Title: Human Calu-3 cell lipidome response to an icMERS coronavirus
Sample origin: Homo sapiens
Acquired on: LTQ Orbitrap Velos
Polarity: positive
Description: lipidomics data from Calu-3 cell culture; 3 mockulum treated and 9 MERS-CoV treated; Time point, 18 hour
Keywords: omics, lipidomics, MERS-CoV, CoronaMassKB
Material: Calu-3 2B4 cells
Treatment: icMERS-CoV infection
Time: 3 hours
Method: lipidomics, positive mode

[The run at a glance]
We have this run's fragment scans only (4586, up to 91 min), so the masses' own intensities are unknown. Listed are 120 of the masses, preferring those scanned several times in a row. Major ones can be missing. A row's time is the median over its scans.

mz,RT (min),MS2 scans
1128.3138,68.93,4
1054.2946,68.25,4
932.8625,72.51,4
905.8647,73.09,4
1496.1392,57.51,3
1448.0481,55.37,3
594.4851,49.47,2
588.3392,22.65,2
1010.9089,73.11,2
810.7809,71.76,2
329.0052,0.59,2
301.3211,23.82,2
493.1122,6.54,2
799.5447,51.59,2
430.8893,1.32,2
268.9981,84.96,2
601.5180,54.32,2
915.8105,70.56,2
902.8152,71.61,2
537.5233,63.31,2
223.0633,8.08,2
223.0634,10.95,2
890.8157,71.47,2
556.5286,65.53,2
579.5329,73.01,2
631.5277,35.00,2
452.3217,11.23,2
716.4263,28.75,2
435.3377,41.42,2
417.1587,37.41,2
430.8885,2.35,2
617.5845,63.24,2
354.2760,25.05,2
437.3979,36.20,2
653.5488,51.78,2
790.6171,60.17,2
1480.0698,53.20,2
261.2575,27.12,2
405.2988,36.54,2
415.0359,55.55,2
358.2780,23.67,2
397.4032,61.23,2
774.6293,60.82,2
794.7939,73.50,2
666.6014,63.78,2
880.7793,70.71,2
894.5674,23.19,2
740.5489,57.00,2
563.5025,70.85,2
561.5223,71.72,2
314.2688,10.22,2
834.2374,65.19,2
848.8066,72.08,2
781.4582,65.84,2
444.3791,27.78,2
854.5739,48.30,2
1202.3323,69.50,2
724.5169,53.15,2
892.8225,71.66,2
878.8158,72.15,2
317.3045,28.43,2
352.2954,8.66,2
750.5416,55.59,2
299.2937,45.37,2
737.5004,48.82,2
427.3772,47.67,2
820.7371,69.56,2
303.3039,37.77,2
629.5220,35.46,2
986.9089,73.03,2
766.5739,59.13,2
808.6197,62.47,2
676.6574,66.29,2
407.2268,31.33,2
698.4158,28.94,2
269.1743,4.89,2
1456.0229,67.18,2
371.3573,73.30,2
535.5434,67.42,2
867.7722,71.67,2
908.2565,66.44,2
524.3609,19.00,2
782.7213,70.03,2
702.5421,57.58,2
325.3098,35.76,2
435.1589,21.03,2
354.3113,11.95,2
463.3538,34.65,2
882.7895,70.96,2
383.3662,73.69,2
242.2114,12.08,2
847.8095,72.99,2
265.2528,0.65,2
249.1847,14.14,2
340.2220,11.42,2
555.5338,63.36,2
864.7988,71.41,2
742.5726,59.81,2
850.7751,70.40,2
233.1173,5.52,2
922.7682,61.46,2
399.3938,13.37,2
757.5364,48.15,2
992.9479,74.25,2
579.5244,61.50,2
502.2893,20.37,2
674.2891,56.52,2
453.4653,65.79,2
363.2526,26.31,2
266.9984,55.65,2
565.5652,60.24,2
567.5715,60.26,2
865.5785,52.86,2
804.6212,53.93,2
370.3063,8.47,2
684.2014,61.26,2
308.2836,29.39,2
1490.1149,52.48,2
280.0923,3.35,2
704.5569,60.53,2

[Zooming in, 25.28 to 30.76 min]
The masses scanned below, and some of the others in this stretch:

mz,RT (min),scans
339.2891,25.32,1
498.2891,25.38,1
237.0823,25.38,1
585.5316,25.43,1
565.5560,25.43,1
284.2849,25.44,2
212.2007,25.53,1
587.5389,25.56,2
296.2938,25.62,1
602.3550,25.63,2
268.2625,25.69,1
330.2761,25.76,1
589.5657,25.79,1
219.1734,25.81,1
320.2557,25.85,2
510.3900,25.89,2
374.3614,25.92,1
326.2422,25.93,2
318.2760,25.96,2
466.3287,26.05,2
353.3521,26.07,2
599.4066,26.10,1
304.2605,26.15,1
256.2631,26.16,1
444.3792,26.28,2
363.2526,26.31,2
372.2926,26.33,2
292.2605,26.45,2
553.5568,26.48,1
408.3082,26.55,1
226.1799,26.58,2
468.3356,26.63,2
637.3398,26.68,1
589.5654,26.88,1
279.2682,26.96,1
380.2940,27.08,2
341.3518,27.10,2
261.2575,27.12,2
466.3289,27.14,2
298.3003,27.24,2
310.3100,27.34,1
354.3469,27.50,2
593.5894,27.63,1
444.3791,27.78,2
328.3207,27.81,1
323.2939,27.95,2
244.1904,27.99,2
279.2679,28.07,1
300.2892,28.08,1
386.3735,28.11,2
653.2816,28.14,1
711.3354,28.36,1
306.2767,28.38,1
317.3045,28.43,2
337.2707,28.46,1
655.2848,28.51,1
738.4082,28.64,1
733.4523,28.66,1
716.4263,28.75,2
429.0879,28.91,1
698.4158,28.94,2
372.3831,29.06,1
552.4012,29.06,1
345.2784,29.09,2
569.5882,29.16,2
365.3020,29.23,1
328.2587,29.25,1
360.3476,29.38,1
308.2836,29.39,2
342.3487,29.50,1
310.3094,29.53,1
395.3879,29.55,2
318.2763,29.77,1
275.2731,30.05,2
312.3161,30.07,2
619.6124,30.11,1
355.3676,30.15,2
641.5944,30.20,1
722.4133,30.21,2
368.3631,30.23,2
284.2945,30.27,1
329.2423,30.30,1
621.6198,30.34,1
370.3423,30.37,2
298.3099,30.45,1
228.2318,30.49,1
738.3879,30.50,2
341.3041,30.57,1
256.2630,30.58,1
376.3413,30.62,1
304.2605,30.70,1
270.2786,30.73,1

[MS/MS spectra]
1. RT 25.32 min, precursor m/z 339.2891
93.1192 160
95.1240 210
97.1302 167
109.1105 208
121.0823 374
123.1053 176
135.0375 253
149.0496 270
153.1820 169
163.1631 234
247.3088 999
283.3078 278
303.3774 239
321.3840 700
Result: Ion formula C21H39O3+; adduct and structure open. This scan alone may not settle the call. Some main peaks are unassigned, so the spectrum may be mixed.

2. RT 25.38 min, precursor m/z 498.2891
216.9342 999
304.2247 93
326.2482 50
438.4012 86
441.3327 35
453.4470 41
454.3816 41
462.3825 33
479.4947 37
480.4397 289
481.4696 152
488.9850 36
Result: Tentative composition C26H44NO6S+. This scan alone may not settle the call. Some main peaks are unassigned, so the spectrum may be mixed.

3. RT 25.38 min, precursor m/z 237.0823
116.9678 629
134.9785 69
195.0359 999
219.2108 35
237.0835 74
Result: Reads as inorganic or metal-containing ion.

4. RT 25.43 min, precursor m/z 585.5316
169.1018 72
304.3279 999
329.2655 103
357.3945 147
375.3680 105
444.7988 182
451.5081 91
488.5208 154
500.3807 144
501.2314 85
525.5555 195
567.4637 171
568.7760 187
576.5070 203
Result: Tentative composition C36H70N2NaO2+. This ion alone may not settle the call. Some main peaks are unassigned, so the spectrum may be mixed.

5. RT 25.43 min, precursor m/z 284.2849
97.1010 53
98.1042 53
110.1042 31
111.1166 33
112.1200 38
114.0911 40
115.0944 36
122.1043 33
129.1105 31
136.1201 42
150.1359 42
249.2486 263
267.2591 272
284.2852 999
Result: Mass differences fit NH3 to 267.2591, H2O + NH3 to 249.2486. No confident formula. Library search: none.

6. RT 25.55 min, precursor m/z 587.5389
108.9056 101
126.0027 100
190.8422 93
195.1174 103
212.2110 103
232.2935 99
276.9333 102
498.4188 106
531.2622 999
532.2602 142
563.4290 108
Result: Tentative composition C39H71O3+. This ion alone may not settle the call.

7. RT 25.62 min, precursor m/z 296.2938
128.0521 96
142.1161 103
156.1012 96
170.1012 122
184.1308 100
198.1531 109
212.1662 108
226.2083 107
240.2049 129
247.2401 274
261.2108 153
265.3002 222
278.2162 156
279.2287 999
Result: Tentative composition C19H38NO+. This scan alone may not settle the call. Some main peaks are unassigned, so the spectrum may be mixed.

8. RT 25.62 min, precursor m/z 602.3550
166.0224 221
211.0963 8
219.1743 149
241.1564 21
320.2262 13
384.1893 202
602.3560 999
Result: Likely Cn1c(=O)n(Cc2cc(C(C)(C)C)c(O)c(C(C)(C)C)c2)c(=O)n(Cc2cc(C(C)(C)C)c(O)c(C(C)(C)C)c2)c1=O (C34H49N3O5, [M+Na]+).
Assigned peaks: 166.0224 = C4H5N3NaO3+; 219.1743 = C15H23O+ (*Cc1cc(C(C)(C)C)c(O)c(C(C)(C)C)c1); 241.1564 = C15H22NaO+; 384.1893 = C19H27N3NaO4+; 602.3560 = C34H49N3NaO5+ precursor
Possible structures for C34H49N3O5 [M+Na]+ (probability): Cn1c(=O)n(Cc2cc(C(C)(C)C)c(O)c(C(C)(C)C)c2)c(=O)n(Cc2cc(C(C)(C)C)c(O)c(C(C)(C)C)c2)c1=O (0.77); none of these (0.23)

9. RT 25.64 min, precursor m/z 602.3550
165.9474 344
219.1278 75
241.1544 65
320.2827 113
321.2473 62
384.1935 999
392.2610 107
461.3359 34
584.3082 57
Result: Likely Cn1c(=O)n(Cc2cc(C(C)(C)C)c(O)c(C(C)(C)C)c2)c(=O)n(Cc2cc(C(C)(C)C)c(O)c(C(C)(C)C)c2)c1=O (C34H49N3O5, [M+Na]+). This scan alone may not settle the call.
Assigned peaks: 241.1544 = C12H21N2O3+; 320.2827 = C20H36N2O+•; 384.1935 = C24H27NNaO2+
Possible structures for C34H49N3O5 [M+Na]+ (probability): Cn1c(=O)n(Cc2cc(C(C)(C)C)c(O)c(C(C)(C)C)c2)c(=O)n(Cc2cc(C(C)(C)C)c(O)c(C(C)(C)C)c2)c1=O (0.73); none of these (0.27)

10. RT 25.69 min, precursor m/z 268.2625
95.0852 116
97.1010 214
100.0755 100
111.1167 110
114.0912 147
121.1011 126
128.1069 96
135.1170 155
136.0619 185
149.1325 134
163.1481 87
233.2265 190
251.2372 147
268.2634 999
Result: Probably FA 17:1 amide, C17H33NO, as [M+H]+.
Assigned peaks: 95.0852 = C7H11+; 97.1010 = C7H13+; 100.0755 = C5H10NO+; 111.1167 = C8H15+; 114.0912 = C6H12NO+; 121.1011 = C9H13+; 128.1069 = C7H14NO+; 135.1170 = C10H15+; 233.2265 = C17H29+; 251.2372 = C17H31O+; 268.2634 = C17H34NO+ precursor

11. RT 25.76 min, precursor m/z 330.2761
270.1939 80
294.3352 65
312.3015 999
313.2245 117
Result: Ion formula C20H37NNaO+; adduct and structure open. This ion alone may not settle the call. Some main peaks are unassigned, so the spectrum may be mixed.

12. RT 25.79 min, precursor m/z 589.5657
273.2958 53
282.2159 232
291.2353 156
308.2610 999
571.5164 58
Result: Tentative composition C38H73N2O2+. This scan alone may not settle the call.

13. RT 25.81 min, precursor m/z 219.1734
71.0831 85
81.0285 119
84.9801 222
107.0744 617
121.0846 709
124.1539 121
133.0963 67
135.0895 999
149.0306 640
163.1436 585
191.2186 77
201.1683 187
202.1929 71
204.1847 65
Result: Tentative composition C15H23O+. This scan alone may not settle the call. Some main peaks are unassigned, so the spectrum may be mixed.

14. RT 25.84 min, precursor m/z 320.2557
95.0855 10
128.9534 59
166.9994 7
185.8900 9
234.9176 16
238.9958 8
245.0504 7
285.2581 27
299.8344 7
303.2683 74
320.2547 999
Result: Ion formula C18H35NNaO2+; adduct and structure open. This ion alone may not settle the call.

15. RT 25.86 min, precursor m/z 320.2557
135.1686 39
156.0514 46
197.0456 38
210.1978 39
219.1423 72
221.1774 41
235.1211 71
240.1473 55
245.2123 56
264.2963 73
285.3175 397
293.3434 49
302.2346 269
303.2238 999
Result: Ion formula C18H35NNaO2+; adduct and structure open. This ion alone may not settle the call. Some main peaks are unassigned, so the spectrum may be mixed.

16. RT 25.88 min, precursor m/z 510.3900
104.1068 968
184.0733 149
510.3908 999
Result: Probably LPC O-18:0, C26H56NO6P, as [M+H]+.
Assigned peaks: 104.1068 = C5H14NO+; 184.0733 = C5H15NO4P+; 510.3908 = C26H57NO6P+ precursor

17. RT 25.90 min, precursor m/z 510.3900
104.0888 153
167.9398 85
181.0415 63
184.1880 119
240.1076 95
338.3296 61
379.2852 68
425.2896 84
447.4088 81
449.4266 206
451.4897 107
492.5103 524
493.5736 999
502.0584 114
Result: Ion formula C26H57NO6P+; adduct and structure open. This scan alone may not settle the call. Some main peaks are unassigned, so the spectrum may be mixed.

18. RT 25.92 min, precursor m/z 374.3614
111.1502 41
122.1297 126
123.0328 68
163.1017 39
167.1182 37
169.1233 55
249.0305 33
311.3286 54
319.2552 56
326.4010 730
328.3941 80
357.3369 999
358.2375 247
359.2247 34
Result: Tentative composition C22H48NO3+.

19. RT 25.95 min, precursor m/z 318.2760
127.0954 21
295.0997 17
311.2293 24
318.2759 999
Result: Tentative composition C19H37NNaO+. This ion alone may not settle the call.

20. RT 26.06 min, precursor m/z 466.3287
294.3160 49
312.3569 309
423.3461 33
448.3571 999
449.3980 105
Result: Ion formula C23H49NO6P+; adduct and structure open. This scan alone may not settle the call. Some main peaks are unassigned, so the spectrum may be mixed.

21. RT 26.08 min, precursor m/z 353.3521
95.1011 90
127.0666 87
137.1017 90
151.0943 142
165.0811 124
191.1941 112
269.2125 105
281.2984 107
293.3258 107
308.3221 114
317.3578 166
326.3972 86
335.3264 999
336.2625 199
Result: Tentative composition C22H45N2O+. This scan alone may not settle the call. Some main peaks are unassigned, so the spectrum may be mixed.

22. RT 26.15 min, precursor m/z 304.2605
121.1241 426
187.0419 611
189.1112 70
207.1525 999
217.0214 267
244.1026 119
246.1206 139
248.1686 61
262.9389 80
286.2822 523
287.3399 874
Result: Ion formula C18H35NNaO+; adduct and structure open. This ion alone may not settle the call.

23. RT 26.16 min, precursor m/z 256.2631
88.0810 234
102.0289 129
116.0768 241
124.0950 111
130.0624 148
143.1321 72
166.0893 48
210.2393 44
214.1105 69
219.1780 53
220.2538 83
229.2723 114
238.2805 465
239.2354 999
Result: Tentative composition C16H34NO+.

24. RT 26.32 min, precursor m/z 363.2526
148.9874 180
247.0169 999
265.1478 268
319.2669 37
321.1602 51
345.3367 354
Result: Ion formula C22H35O4+; adduct and structure open. This scan alone may not settle the call. Some main peaks are unassigned, so the spectrum may be mixed.

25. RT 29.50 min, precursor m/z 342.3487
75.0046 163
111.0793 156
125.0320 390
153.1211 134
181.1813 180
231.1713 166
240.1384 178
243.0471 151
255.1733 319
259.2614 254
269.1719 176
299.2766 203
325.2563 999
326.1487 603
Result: No confident formula. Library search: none.

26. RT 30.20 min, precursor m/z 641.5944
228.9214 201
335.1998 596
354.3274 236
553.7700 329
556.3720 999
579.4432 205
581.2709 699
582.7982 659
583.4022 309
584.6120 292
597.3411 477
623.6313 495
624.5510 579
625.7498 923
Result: Ion formula C40H78N2NaO2+; adduct and structure open. This ion alone may not settle the call. Some main peaks are unassigned, so the spectrum may be mixed.

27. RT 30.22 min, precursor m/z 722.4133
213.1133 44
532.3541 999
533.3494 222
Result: Tentatively Antioxidant TH-1790, Cc1cc(C(C)(C)C)c(O)c(C)c1Cn1c(=O)n(Cc2c(C)cc(C(C)(C)C)c(O)c2C)c(=O)n(Cc2c(C)cc(C(C)(C)C)c(O)c2C)c1=O (C42H57N3O6, [M+Na]+). Class: Benzene and substituted derivatives. This scan alone may not settle the call.
Assigned peaks: 533.3494 = C35H46N2NaO+
Possible structures for C42H57N3O6 [M+Na]+ (probability): Antioxidant TH-1790, Cc1cc(C(C)(C)C)c(O)c(C)c1Cn1c(=O)n(Cc2c(C)cc(C(C)(C)C)c(O)c2C)c(=O)n(Cc2c(C)cc(C(C)(C)C)c(O)c2C)c1=O (0.53); CCc1cc(Cn2c(=O)n(Cc3cc(CC)c(O)c(C(C)(C)C)c3)c(=O)n(Cc3cc(CC)c(O)c(C(C)(C)C)c3)c2=O)cc(C(C)(C)C)c1O (0.03); CC(C)c1cc(Cn2c(=O)n(Cc3cc(C(C)C)c(O)c(C(C)C)c3)c(=O)n(Cc3cc(C(C)C)c(O)c(C(C)C)c3)c2=O)cc(C(C)C)c1O (0.03); none of these (0.41)

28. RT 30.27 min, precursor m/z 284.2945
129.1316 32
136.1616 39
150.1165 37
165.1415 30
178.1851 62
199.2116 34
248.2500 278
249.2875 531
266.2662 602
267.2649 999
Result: Tentative composition C18H38NO+. This scan alone may not settle the call.

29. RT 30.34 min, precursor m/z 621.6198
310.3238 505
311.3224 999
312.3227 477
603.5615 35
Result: Tentative composition C40H79N2O2+. The selected precursor is its M+2 isotope peak.

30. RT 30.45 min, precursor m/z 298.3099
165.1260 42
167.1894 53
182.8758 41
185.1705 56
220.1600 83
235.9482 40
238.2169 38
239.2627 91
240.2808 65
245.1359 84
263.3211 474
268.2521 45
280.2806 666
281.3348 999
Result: Tentative composition C19H40NO+.

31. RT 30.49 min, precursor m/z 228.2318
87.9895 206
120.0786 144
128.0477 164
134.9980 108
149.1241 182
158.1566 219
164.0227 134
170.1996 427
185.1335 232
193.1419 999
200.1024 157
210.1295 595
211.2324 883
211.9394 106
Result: Tentative composition C14H30NO+. This scan alone may not settle the call. Some main peaks are unassigned, so the spectrum may be mixed.

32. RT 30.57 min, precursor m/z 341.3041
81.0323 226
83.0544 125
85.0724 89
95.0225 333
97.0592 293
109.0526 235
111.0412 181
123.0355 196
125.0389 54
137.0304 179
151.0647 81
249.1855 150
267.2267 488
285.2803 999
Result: Tentative composition C21H41O3+. This scan alone may not settle the call. Some main peaks are unassigned, so the spectrum may be mixed.

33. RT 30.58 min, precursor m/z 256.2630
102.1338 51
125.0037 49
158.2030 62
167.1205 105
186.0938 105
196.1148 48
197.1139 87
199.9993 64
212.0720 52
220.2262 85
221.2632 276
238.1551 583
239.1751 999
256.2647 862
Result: Tentative composition C16H34NO+. This scan alone may not settle the call. Some main peaks are unassigned, so the spectrum may be mixed.

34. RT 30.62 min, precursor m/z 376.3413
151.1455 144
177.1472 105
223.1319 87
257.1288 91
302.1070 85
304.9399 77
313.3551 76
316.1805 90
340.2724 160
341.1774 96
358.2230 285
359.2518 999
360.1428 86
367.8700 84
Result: Tentative composition C21H46NO4+. This scan alone may not settle the call. Some main peaks are unassigned, so the spectrum may be mixed.

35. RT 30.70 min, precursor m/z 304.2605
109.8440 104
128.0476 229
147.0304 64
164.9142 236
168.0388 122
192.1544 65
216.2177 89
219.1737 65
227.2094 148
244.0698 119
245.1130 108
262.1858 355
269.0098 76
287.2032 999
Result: Ion formula C18H35NNaO+; adduct and structure open. This ion alone may not settle the call. Some main peaks are unassigned, so the spectrum may be mixed.

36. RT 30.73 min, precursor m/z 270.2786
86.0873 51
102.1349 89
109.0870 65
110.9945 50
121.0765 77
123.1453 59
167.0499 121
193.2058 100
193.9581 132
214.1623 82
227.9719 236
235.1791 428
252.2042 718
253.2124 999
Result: Tentative composition C17H36NO+. Some main peaks are unassigned, so the spectrum may be mixed.

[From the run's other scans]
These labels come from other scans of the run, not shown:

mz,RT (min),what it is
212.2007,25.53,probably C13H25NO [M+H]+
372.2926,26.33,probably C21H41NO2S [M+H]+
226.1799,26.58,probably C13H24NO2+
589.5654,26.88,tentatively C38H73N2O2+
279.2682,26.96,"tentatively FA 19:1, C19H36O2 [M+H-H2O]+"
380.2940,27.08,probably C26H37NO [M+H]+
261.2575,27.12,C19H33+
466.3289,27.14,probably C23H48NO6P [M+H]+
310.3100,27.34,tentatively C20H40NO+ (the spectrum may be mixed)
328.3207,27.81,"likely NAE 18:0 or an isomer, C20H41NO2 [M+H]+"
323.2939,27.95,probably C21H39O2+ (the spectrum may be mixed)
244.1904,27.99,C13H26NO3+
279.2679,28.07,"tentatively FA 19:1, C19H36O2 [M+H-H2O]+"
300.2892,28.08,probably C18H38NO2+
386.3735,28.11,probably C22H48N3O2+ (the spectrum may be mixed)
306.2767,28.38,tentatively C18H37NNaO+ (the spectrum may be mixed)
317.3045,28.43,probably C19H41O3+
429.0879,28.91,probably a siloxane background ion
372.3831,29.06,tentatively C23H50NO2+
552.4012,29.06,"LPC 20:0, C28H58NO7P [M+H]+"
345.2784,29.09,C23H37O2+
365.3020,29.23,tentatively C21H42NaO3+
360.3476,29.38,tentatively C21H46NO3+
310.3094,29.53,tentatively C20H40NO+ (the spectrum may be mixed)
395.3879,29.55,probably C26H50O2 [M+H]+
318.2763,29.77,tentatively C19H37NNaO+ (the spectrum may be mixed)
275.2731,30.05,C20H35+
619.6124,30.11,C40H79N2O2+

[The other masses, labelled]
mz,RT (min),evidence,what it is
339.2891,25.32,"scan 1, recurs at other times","probably C21H39O3+ (the spectrum may be mixed) (perhaps background, or a peak's tail)"
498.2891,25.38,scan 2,tentatively C26H44NO6S+ (the spectrum may be mixed)
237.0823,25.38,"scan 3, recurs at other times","probably an inorganic or metal-containing ion (perhaps background, or a peak's tail)"
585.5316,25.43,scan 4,tentatively C36H70N2NaO2+ (the spectrum may be mixed)
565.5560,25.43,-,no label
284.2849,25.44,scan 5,no label
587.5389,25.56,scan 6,tentatively C39H71O3+
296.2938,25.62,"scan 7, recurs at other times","tentatively C19H38NO+ (the spectrum may be mixed) (perhaps background, or a peak's tail)"
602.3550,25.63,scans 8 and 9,"likely Cn1c(=O)n(Cc2cc(C(C)(C)C)c(O)c(C(C)(C)C)c2)c(=O)n(Cc2cc(C(C)(C)C)c(O)c(C(C)(C)C)c2)c1=O, C34H49N3O5 [M+Na]+, usually a lab contaminant"
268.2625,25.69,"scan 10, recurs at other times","likely FA 17:1 amide, C17H33NO [M+H]+, usually a lab contaminant (perhaps background, or a peak's tail)"
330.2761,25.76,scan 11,probably C20H37NNaO+ (the spectrum may be mixed)
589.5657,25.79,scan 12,tentatively C38H73N2O2+
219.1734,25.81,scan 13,tentatively C15H23O+ (the spectrum may be mixed)
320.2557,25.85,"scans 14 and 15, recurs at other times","probably C18H35NNaO2+ (perhaps background, or a peak's tail)"
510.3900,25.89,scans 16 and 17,"likely LPC O-18:0, C26H56NO6P [M+H]+"
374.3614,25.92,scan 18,tentatively C22H48NO3+
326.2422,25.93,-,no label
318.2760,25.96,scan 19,tentatively C19H37NNaO+
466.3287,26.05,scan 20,probably C23H49NO6P+ (the spectrum may be mixed)
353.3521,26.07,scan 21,tentatively C22H45N2O+ (the spectrum may be mixed)
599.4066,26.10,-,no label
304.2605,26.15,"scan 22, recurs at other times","probably C18H35NNaO+ (perhaps background, or a peak's tail)"
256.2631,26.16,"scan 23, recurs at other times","tentatively C16H34NO+ (perhaps background, or a peak's tail)"
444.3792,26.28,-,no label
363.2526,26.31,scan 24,probably C22H35O4+ (the spectrum may be mixed)
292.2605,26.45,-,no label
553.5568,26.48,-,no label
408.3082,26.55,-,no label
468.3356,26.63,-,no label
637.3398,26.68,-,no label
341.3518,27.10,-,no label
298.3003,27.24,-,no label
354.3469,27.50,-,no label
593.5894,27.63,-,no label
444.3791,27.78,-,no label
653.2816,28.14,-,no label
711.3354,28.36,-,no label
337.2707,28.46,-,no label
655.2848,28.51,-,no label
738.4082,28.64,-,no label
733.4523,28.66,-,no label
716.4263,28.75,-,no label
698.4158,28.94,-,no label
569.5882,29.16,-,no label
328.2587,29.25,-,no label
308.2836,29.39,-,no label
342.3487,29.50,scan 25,no label
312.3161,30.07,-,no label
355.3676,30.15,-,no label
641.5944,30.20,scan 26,probably C40H78N2NaO2+ (the spectrum may be mixed)
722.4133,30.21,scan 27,"tentatively Antioxidant TH-1790, C42H57N3O6 [M+Na]+, usually a lab contaminant"
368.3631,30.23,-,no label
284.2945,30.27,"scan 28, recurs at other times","tentatively C18H38NO+ (perhaps background, or a peak's tail)"
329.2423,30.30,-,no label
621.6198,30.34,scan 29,perhaps an isotope peak of C40H79N2O2+
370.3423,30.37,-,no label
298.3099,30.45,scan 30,tentatively C19H40NO+
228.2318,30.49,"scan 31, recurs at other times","tentatively C14H30NO+ (the spectrum may be mixed) (perhaps background, or a peak's tail)"
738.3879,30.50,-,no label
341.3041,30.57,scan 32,tentatively C21H41O3+ (the spectrum may be mixed)
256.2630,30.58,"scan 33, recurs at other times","tentatively C16H34NO+ (the spectrum may be mixed) (perhaps background, or a peak's tail)"
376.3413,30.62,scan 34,tentatively C21H46NO4+ (the spectrum may be mixed)
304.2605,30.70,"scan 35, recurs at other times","probably C18H35NNaO+ (the spectrum may be mixed) (perhaps background, or a peak's tail)"
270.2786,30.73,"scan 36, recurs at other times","tentatively C17H36NO+ (the spectrum may be mixed) (perhaps background, or a peak's tail)"